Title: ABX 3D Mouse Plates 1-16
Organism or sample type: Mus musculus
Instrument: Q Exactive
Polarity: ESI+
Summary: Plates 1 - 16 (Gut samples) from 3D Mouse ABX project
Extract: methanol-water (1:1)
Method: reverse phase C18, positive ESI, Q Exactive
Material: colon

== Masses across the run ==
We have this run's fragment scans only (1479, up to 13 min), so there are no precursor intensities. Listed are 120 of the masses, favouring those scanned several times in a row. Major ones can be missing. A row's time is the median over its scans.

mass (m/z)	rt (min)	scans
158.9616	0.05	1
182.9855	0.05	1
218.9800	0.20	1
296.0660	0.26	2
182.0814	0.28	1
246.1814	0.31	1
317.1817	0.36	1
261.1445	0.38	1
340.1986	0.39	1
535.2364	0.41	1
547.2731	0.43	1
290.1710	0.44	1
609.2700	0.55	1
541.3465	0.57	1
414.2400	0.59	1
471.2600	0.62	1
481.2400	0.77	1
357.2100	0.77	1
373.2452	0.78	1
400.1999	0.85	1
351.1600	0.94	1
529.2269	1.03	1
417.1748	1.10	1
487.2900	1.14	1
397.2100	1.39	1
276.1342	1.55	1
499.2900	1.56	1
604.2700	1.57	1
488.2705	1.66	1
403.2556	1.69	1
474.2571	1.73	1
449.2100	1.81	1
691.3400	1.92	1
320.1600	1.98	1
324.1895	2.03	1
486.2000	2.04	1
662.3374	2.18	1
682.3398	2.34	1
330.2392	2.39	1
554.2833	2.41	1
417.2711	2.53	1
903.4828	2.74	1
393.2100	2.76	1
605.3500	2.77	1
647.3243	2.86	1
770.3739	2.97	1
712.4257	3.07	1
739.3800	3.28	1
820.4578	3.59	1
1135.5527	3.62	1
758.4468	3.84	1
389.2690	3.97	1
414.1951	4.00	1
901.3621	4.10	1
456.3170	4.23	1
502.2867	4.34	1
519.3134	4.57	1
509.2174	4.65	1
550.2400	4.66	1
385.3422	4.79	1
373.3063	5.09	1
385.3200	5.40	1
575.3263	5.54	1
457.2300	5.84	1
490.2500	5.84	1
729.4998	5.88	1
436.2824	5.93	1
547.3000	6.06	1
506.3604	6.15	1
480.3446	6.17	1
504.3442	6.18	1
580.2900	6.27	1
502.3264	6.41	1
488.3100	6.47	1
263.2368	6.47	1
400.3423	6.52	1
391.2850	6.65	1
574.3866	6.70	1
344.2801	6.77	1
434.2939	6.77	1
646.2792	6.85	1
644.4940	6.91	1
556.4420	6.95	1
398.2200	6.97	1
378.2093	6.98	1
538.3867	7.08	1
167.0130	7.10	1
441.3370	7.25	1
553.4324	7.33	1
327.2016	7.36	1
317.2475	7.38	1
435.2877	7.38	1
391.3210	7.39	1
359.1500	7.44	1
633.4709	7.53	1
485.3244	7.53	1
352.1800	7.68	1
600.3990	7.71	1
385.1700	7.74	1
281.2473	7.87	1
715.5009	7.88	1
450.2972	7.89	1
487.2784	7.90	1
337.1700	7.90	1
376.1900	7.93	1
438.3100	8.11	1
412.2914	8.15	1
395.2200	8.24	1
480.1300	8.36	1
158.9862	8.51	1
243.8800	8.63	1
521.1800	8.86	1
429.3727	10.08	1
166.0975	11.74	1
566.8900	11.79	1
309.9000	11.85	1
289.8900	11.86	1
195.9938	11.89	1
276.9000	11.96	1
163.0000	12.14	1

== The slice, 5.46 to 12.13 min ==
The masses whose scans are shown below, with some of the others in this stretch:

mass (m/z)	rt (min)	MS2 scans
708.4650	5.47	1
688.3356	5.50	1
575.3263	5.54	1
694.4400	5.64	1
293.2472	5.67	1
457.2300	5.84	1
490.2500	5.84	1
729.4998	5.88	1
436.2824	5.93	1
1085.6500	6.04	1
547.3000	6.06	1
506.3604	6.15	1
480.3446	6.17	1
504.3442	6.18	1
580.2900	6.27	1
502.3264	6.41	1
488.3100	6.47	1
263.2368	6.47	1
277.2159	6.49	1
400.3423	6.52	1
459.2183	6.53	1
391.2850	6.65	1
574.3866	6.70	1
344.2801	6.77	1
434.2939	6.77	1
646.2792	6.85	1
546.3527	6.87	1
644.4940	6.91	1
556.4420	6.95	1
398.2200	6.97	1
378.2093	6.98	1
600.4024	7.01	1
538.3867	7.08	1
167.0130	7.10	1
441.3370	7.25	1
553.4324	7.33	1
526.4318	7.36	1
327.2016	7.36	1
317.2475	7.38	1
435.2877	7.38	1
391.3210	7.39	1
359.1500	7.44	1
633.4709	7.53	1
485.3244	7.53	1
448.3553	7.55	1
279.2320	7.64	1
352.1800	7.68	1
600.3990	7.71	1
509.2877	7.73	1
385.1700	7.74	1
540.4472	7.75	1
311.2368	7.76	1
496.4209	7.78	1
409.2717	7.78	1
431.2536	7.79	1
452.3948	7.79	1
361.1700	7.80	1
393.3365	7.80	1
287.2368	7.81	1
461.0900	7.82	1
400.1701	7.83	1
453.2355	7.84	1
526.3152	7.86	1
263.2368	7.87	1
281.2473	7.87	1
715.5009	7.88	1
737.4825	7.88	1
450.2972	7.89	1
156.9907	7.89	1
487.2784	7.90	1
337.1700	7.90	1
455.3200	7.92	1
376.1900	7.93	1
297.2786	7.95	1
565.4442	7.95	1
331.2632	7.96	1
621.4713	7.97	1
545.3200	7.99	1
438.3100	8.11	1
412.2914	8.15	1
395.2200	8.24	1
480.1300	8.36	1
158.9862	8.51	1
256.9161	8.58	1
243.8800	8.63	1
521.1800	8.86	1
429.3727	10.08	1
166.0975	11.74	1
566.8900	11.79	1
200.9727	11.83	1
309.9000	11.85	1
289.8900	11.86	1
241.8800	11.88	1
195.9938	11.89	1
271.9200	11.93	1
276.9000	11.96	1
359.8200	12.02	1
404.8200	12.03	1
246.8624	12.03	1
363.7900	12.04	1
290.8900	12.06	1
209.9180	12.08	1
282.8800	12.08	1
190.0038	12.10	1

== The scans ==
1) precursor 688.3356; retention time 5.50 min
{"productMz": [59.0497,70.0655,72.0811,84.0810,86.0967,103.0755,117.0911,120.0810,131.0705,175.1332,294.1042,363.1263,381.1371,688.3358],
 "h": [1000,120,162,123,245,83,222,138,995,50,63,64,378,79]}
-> Low-mass fragments fit 131.0705 C6H11O3+, 120.0810 C8H10N+, 117.0911 C6H13O2+, 103.0755 C5H11O2+, 86.0967 C5H12N+, 84.0810 C5H10N+, 72.0811 C4H10N+, 70.0655 C4H8N+, 59.0497 C3H7O+. No formula scored well. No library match.

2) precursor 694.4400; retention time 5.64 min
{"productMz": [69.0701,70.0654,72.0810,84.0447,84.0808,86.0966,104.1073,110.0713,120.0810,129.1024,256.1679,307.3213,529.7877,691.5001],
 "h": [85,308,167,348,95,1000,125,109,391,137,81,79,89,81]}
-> Low-mass fragments fit 129.1024 C6H13N2O+, 120.0810 C8H10N+, 110.0713 C5H8N3+, 104.1073 C5H14NO+, 86.0966 C5H12N+, 84.0808 C5H10N+, 84.0447 C4H6NO+, 72.0810 C4H10N+, 70.0654 C4H8N+, 69.0701 C5H9+. No formula scored well. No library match.

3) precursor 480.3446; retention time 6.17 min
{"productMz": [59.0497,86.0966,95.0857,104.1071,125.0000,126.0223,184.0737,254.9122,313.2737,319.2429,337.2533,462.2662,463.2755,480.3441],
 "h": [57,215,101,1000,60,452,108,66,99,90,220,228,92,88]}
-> C24H51NO6P+; most likely C24H50NO6P as [M+H]+. No structure assigned. (p = 0.91). Likely class: Glycerophospholipids. This scan alone may not settle the call.
Annotated peaks:
- 59.0497: C3H7O+
- 86.0966: C5H12N+
- 95.0857: C7H11+
- 104.1071: C5H14NO+
- 125.0000: C2H6O4P+
- 184.0737: C5H15NO4P+
- 313.2737: C19H37O3+
- 480.3441: C24H51NO6P+ (precursor)

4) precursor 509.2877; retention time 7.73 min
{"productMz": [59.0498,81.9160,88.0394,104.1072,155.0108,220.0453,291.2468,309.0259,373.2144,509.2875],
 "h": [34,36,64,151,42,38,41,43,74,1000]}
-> Best ion formula, uncertain: C24H46O9P+. This ion alone may not settle the call.

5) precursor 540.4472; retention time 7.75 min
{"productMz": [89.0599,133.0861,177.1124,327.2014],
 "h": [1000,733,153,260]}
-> Tentatively CCCCCCCCCCCCCCOCCOCCOCCOCCOCCOCCOCCO or a related isomer (C28H58O8, [M+NH4]+). (p = 0.61). Likely class: Organooxygen compounds.
Annotated peaks:
- 327.2014: C14H31O8+

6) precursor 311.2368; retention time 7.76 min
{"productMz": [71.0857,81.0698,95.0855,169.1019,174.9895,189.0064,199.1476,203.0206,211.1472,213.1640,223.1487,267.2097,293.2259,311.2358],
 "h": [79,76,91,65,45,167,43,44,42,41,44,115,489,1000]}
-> Ion formula C22H31O+; adduct and structure open. This scan alone may not settle the call. (p = 0.95).
Annotated peaks:
- 71.0857: C5H11+
- 81.0698: C6H9+
- 95.0855: C7H11+
- 169.1019: C13H13+
- 199.1476: C15H19+
- 213.1640: C16H21+ loss of C6H10O
- 223.1487: C17H19+ loss of C5H12O
- 293.2259: C22H29+ loss of H2O
- 311.2358: C22H31O+ (precursor)

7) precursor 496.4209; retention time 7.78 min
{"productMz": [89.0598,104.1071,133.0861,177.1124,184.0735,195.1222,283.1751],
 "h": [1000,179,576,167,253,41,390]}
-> C26H58NO7+; most likely C26H54O7 as [M+NH4]+. No structure assigned. This scan alone may not settle the call. (p = 0.85).
Annotated peaks:
- 195.1222: C8H19O5+
- 283.1751: C12H27O7+
Structure candidates for C26H54O7 [M+NH4]+, most likely first:
- 3,6,9,12,15,18-Hexaoxadotriacontan-1-ol, CCCCCCCCCCCCCCOCCOCCOCCOCCOCCOCCO, p=0.28
- CCCCCCCCCCCCC(C)OCCOCCOCCOCCOCCOCCO (in silico), p=0.05
- something else, p=0.67

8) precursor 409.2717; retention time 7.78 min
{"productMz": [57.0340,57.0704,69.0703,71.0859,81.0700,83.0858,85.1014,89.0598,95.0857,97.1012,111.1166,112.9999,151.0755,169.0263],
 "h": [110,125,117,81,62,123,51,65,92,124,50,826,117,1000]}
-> C20H42O6P+; most likely C20H41O6P as [M+H]+. No structure assigned. (p = 0.89).
Annotated peaks:
- 57.0340: C3H5O+
- 57.0704: C4H9+
- 69.0703: C5H9+
- 71.0859: C5H11+
- 81.0700: C6H9+
- 83.0858: C6H11+
- 85.1014: C6H13+
- 89.0598: C4H9O2+
- 95.0857: C7H11+
- 97.1012: C7H13+
- 111.1166: C8H15+
- 112.9999: CH6O4P+
- 151.0755: C9H11O2+
- 169.0263: C4H10O5P+
Structure candidates for C20H41O6P [M+H]+, most likely first:
- CCCCCCCCCCCCCCCC1OCC(COP(=O)(O)OC)O1 (in silico), p=0.19
- something else, p=0.81

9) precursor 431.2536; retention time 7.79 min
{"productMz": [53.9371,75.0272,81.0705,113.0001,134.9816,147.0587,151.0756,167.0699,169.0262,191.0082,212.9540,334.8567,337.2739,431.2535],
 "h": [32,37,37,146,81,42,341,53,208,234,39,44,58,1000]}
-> Appears at about the same time as scan 8, and the two masses fit one molecule, C20H41O6P, as [M+H]+ there and [M+Na]+ here. So this ion is probably C20H41NaO6P+.
Annotated peaks:
- 81.0705: C6H9+
- 134.9816: CH5NaO4P+
- 151.0756: C9H11O2+
- 167.0699: C9H11O3+
- 191.0082: C4H9NaO5P+
- 431.2535: C20H41NaO6P+ (precursor)
Structure candidates for C20H41O6P [M+Na]+, most likely first:
- CCCCCCCCCCCCCCCC1OCC(COP(=O)(O)OC)O1 (in silico), p=0.10
- something else, p=0.90

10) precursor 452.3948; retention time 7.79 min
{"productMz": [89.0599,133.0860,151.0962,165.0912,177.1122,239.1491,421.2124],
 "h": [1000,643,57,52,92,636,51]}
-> [M+NH4]+ of C24H50O6; probably CCCCCCCCCCCCCCOCCOCCOCCOCCOCCO or a near isomer. (p = 0.74). Likely class: Organooxygen compounds.
Annotated peaks:
- 151.0962: C6H15O4+
- 165.0912: C10H13O2+
- 239.1491: C10H23O6+

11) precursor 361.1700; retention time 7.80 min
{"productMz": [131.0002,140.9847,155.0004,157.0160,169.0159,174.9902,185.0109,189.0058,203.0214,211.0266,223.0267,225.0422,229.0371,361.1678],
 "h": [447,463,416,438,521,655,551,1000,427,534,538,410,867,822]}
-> Likely nickel adduct ion: NiC17H35O2S+. (p = 0.69)

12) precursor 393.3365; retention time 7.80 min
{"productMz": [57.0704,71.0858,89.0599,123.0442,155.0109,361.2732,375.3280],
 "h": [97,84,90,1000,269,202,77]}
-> C25H45O3+; most likely C25H44O3 as [M+H]+. No structure assigned. (p = 0.82).
Annotated peaks:
- 57.0704: C4H9+
- 71.0858: C5H11+
- 123.0442: C7H7O2+
Structure candidates for C25H44O3 [M+H]+, most likely first:
- Miaolinolide, C=C1OC(=O)C(=CCCCCCCCCCCCCCCCCCCC)C1O, p=0.06
- [3,4-di(nonoxy)phenyl]methanol, CCCCCCCCCOc1ccc(CO)cc1OCCCCCCCCC, p=0.04
- something else, p=0.90

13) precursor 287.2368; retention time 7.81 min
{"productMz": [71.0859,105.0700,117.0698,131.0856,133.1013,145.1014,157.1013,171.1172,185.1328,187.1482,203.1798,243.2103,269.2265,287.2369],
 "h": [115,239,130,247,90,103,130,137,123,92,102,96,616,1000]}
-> C20H31O+; most likely C20H32O2 as [M+H-H2O]+. No structure assigned. (p = 0.86).
Annotated peaks:
- 71.0859: C5H11+
- 105.0700: C8H9+
- 117.0698: C9H9+
- 131.0856: C10H11+
- 133.1013: C10H13+
- 145.1014: C11H13+
- 157.1013: C12H13+
- 171.1172: C13H15+
- 185.1328: C14H17+
- 187.1482: C14H19+
- 203.1798: C15H23+ loss of C5H8O
- 243.2103: C18H27+ loss of C2H4O
- 269.2265: C20H29+ loss of H2O
- 287.2369: C20H31O+ (precursor)

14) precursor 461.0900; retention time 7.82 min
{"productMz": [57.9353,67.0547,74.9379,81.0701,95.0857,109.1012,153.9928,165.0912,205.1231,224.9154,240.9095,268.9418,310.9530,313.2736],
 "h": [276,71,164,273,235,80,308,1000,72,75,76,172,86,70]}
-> Low-mass fragments fit 109.1012 C8H13+, 95.0857 C7H11+, 81.0701 C6H9+, 67.0547 C5H7+. No formula scored well. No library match.

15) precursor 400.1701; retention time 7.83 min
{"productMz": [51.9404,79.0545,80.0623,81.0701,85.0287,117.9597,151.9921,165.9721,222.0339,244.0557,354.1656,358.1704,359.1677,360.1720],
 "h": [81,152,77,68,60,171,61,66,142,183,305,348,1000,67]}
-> Precursor loses CH2O2 to 354.1656. Low-mass fragments fit 85.0287 C4H5O2+, 81.0701 C6H9+, 79.0545 C6H7+. No formula scored well. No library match.

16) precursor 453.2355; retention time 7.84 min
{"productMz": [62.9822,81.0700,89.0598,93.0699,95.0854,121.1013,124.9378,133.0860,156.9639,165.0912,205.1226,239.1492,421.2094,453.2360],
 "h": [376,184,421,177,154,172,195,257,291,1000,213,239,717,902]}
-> Comes out with scan 8, and together they fit one molecule, C20H41O6P, as [M+H]+ there and [M+2Na-H]+ here. From this scan alone: Precursor loses CH4O to 421.2094. Low-mass fragments fit 133.0860 C6H13O3+, 121.1013 C9H13+, 95.0854 C7H11+, 93.0699 C7H9+, 89.0598 C4H9O2+, 81.0700 C6H9+. No formula scored well. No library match.

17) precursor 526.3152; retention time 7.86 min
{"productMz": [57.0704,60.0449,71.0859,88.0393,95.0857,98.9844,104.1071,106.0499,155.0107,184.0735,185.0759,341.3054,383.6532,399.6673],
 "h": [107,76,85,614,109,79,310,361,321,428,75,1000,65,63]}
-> Tentatively the lipid LPS 18:0 (C24H48NO9P, [M+H]+). (p = 0.91).
Annotated peaks:
- 57.0704: C4H9+
- 60.0449: C2H6NO+
- 71.0859: C5H11+
- 88.0393: C3H6NO2+
- 95.0857: C7H11+
- 98.9844: H4O4P+
- 104.1071: C5H14NO+
- 106.0499: C3H8NO3+
- 155.0107: C3H8O5P+
- 184.0735: C5H15NO4P+
- 341.3054: C21H41O3+

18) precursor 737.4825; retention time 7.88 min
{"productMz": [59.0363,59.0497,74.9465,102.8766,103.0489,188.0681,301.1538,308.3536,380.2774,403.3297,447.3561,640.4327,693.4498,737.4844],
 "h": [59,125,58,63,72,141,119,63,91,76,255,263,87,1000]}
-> C40H66N4NaO7+; most likely C40H66N4O7 as [M+Na]+. No structure assigned. (p = 0.88). Likely class: Polypeptides. This ion alone may not settle the call.
Annotated peaks:
- 59.0497: C3H7O+
- 188.0681: C9H11NNaO2+
- 737.4844: C40H66N4NaO7+ (precursor)

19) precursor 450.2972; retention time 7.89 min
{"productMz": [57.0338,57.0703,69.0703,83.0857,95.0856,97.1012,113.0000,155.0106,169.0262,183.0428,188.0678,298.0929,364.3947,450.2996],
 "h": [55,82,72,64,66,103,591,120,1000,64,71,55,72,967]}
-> Likely the lipid FA 18:2 amide of phenylalanine (C27H41NO3, [M+Na]+). This ion alone may not settle the call. (p = 0.81).
Annotated peaks:
- 57.0338: C3H5O+
- 57.0703: C4H9+
- 69.0703: C5H9+
- 83.0857: C6H11+
- 95.0856: C7H11+
- 97.1012: C7H13+
- 169.0262: C9H6NaO2+
- 183.0428: C10H8NaO2+
- 188.0678: C9H11NNaO2+
- 450.2996: C27H41NNaO3+ (precursor)

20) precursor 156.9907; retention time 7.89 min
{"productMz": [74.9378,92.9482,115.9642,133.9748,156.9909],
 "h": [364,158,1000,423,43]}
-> Likely inorganic or metal-containing ion. (p = 0.80)

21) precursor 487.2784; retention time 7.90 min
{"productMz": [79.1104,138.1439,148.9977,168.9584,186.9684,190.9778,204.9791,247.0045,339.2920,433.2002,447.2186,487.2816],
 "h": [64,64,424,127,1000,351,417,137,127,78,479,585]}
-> Best ion formula, uncertain: C23H45NaO7P+. This scan alone may not settle the call. Much of the strong signal is not assigned to this ion.

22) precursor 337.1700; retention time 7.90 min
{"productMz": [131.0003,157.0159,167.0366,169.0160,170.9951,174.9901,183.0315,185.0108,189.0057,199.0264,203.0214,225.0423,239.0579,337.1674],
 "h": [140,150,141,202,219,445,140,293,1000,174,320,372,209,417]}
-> Likely nickel adduct ion: NiC15H35O2S+. (p = 0.66)

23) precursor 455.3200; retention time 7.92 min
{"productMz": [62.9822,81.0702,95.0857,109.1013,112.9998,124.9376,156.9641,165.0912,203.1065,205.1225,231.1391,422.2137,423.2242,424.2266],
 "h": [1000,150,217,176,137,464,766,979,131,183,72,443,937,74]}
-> Low-mass fragments fit 109.1013 C8H13+, 95.0857 C7H11+, 81.0702 C6H9+. No formula scored well. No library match.

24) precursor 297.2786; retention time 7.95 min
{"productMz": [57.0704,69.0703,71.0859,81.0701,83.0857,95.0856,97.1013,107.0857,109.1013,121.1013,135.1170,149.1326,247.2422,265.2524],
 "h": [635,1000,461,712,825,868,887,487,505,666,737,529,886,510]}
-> Tentatively the lipid FA 18:1 methyl ester (C19H36O2, [M+H]+). (p = 0.65).
Annotated peaks:
- 57.0704: C4H9+
- 69.0703: C5H9+
- 71.0859: C5H11+
- 81.0701: C6H9+
- 83.0857: C6H11+
- 95.0856: C7H11+
- 97.1013: C7H13+
- 107.0857: C8H11+
- 109.1013: C8H13+
- 121.1013: C9H13+
- 135.1170: C10H15+
- 149.1326: C11H17+
- 247.2422: C18H31+
- 265.2524: C18H33O+ loss of CH4O

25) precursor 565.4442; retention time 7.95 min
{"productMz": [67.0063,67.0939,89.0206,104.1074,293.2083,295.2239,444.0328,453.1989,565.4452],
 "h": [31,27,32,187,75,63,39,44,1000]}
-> Best ion formula, uncertain: C32H62NaO6+. This scan alone may not settle the call.

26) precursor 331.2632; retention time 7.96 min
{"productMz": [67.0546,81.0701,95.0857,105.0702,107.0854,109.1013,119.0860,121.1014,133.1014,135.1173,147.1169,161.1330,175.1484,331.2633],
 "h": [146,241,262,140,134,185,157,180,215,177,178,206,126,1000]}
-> Tentatively the lipid FA 22:4;O (C22H36O3, [M+H-H2O]+). (p = 0.84).
Annotated peaks:
- 67.0546: C5H7+
- 81.0701: C6H9+
- 95.0857: C7H11+
- 105.0702: C8H9+
- 107.0854: C8H11+
- 109.1013: C8H13+
- 119.0860: C9H11+
- 121.1014: C9H13+
- 133.1014: C10H13+
- 135.1173: C10H15+
- 147.1169: C11H15+
- 161.1330: C12H17+
- 175.1484: C13H19+
- 331.2633: C22H35O2+ (precursor)

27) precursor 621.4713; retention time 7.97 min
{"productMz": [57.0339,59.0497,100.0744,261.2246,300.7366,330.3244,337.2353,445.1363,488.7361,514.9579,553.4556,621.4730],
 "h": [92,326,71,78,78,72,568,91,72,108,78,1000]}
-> Best ion formula, uncertain: C35H66NaO7+.
Annotated peaks:
- 57.0339: C3H5O+
- 59.0497: C3H7O+
- 337.2353: C18H34NaO4+
- 621.4730: C35H66NaO7+ (precursor)

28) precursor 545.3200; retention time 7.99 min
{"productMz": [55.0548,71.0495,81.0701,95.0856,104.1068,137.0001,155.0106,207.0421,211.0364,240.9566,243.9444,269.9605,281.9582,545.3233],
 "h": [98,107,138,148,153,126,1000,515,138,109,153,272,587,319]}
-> Best ion formula, uncertain: C26H51NaO8P+. This ion alone may not settle the call. (p = 0.53).
Annotated peaks:
- 55.0548: C4H7+
- 71.0495: C4H7O+
- 81.0701: C6H9+
- 95.0856: C7H11+
- 545.3233: C26H51NaO8P+ (precursor)

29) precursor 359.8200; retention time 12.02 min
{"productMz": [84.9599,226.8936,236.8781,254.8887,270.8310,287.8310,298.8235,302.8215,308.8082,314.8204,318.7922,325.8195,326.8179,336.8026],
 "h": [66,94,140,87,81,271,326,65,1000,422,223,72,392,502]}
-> Likely inorganic or metal-containing ion. (p = 0.80)

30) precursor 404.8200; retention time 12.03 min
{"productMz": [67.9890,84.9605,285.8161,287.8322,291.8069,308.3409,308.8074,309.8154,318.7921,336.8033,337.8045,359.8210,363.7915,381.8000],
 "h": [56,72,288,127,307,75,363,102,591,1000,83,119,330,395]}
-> Likely inorganic or metal-containing ion. (p = 0.80)

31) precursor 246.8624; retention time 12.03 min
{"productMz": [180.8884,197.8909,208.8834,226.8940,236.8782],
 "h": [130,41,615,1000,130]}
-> Likely inorganic or metal-containing ion. (p = 0.80)

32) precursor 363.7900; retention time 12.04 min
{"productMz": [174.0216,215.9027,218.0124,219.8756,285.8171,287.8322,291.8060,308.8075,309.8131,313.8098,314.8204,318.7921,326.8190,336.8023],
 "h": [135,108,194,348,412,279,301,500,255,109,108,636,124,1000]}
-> Likely inorganic or metal-containing ion. (p = 0.80)

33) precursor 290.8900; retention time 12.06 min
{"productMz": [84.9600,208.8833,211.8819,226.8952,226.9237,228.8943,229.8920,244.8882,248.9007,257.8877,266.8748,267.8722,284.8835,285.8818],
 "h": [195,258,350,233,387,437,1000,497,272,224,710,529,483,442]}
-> Likely inorganic or metal-containing ion. (p = 0.80)

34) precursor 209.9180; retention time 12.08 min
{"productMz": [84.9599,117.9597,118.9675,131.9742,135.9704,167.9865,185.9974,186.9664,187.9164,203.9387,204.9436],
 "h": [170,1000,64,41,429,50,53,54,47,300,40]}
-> Likely inorganic or metal-containing ion. (p = 0.80)

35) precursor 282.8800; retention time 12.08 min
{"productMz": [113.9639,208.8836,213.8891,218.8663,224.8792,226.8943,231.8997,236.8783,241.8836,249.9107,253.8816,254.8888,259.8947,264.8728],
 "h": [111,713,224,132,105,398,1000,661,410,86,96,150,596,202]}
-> Likely inorganic or metal-containing ion. (p = 0.80)

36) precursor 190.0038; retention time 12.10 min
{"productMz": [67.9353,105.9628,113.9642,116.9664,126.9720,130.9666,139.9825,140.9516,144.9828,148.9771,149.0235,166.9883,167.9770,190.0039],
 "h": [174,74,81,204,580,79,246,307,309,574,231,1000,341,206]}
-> Likely inorganic or metal-containing ion. (p = 0.80)

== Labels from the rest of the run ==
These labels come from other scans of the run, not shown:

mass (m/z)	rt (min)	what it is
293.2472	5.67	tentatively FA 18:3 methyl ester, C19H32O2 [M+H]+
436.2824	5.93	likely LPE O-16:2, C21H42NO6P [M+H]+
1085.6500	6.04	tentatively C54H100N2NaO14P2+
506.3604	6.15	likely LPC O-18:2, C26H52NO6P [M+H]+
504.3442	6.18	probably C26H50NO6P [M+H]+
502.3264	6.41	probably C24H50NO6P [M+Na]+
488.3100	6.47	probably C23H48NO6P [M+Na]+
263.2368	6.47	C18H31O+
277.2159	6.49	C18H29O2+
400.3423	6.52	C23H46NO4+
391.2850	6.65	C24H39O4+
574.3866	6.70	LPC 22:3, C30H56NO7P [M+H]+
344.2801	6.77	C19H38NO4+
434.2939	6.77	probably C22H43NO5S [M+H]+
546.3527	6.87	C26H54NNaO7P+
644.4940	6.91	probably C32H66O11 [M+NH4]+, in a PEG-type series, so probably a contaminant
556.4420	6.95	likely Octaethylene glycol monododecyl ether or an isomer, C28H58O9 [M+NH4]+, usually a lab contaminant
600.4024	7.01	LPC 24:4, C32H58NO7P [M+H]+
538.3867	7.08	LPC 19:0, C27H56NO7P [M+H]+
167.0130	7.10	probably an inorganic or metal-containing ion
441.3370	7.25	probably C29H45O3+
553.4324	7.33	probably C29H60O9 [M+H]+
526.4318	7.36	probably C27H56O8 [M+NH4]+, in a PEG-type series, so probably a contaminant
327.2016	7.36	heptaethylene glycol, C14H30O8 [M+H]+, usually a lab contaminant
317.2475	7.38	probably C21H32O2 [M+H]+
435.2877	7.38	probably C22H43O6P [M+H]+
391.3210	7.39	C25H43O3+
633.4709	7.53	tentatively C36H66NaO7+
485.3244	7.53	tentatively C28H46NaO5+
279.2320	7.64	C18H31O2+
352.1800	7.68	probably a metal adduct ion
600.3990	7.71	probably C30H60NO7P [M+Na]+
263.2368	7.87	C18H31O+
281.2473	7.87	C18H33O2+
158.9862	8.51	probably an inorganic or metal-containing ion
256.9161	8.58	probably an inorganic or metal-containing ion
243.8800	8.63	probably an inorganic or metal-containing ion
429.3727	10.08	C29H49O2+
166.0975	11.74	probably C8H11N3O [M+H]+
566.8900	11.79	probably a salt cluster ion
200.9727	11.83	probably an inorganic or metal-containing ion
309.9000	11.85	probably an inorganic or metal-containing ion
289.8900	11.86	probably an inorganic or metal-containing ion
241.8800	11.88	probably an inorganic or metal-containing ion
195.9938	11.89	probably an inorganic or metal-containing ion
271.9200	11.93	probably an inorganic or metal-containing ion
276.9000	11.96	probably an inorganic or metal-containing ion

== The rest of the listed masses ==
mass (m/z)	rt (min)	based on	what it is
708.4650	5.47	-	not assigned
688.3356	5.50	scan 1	not assigned
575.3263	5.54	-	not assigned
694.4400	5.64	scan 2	not assigned
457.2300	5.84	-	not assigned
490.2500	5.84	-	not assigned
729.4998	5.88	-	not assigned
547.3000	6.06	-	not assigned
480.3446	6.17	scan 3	probably C24H50NO6P [M+H]+
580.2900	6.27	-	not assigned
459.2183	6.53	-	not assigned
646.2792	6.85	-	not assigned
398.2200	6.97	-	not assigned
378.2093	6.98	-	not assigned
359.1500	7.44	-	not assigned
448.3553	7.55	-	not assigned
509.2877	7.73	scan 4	tentatively C24H46O9P+
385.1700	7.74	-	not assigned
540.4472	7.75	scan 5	tentatively CCCCCCCCCCCCCCOCCOCCOCCOCCOCCOCCOCCO or an isomer, C28H58O8 [M+NH4]+, usually a lab contaminant
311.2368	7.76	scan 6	probably C22H31O+
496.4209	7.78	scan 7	probably C26H54O7 [M+NH4]+, in a PEG-type series, so probably a contaminant
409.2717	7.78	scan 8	probably C20H41O6P [M+H]+
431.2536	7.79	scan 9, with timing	probably [M+Na]+ of the molecule that gives 409.2717 (C20H41O6P)
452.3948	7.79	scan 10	likely CCCCCCCCCCCCCCOCCOCCOCCOCCOCCO or an isomer, C24H50O6 [M+NH4]+, usually a lab contaminant
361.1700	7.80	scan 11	probably a nickel adduct ion
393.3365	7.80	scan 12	probably C25H44O3 [M+H]+
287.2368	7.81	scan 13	probably C20H32O2 [M+H-H2O]+
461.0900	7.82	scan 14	not assigned
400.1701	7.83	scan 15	not assigned
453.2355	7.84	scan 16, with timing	probably [M+2Na-H]+ of the molecule that gives 409.2717 (C20H41O6P)
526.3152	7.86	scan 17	tentatively LPS 18:0, C24H48NO9P [M+H]+
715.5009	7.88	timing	probably [M+H]+ of the molecule that gives 737.4825 (C40H66N4O7)
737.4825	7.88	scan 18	probably C40H66N4O7 [M+Na]+
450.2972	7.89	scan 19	likely FA 18:2 amide of phenylalanine, C27H41NO3 [M+Na]+
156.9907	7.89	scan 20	probably an inorganic or metal-containing ion
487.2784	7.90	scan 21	tentatively C23H45NaO7P+ (the spectrum may be mixed)
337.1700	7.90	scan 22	probably a nickel adduct ion
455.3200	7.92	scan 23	not assigned
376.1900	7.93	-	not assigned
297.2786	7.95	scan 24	tentatively FA 18:1 methyl ester, C19H36O2 [M+H]+
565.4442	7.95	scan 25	tentatively C32H62NaO6+
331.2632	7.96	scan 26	tentatively FA 22:4;O, C22H36O3 [M+H-H2O]+
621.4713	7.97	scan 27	tentatively C35H66NaO7+
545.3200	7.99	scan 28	tentatively C26H51NaO8P+
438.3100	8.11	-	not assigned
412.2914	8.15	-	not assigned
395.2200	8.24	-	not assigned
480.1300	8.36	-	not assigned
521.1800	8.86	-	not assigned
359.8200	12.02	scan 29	probably an inorganic or metal-containing ion
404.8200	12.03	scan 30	probably an inorganic or metal-containing ion
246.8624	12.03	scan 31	probably an inorganic or metal-containing ion
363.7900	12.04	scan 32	probably an inorganic or metal-containing ion
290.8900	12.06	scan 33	probably an inorganic or metal-containing ion
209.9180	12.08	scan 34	probably an inorganic or metal-containing ion
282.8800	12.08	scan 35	probably an inorganic or metal-containing ion
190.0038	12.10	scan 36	probably an inorganic or metal-containing ion

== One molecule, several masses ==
- At 7.78 min, 3 masses probably come from one molecule, C20H41O6P: 409.2717 [M+H]+, 431.2536 [M+Na]+ and 453.2355 [M+2Na-H]+.
- At 7.88 min, 2 masses probably come from one molecule, C40H66N4O7: 737.4825 [M+Na]+ and 715.5009 [M+H]+.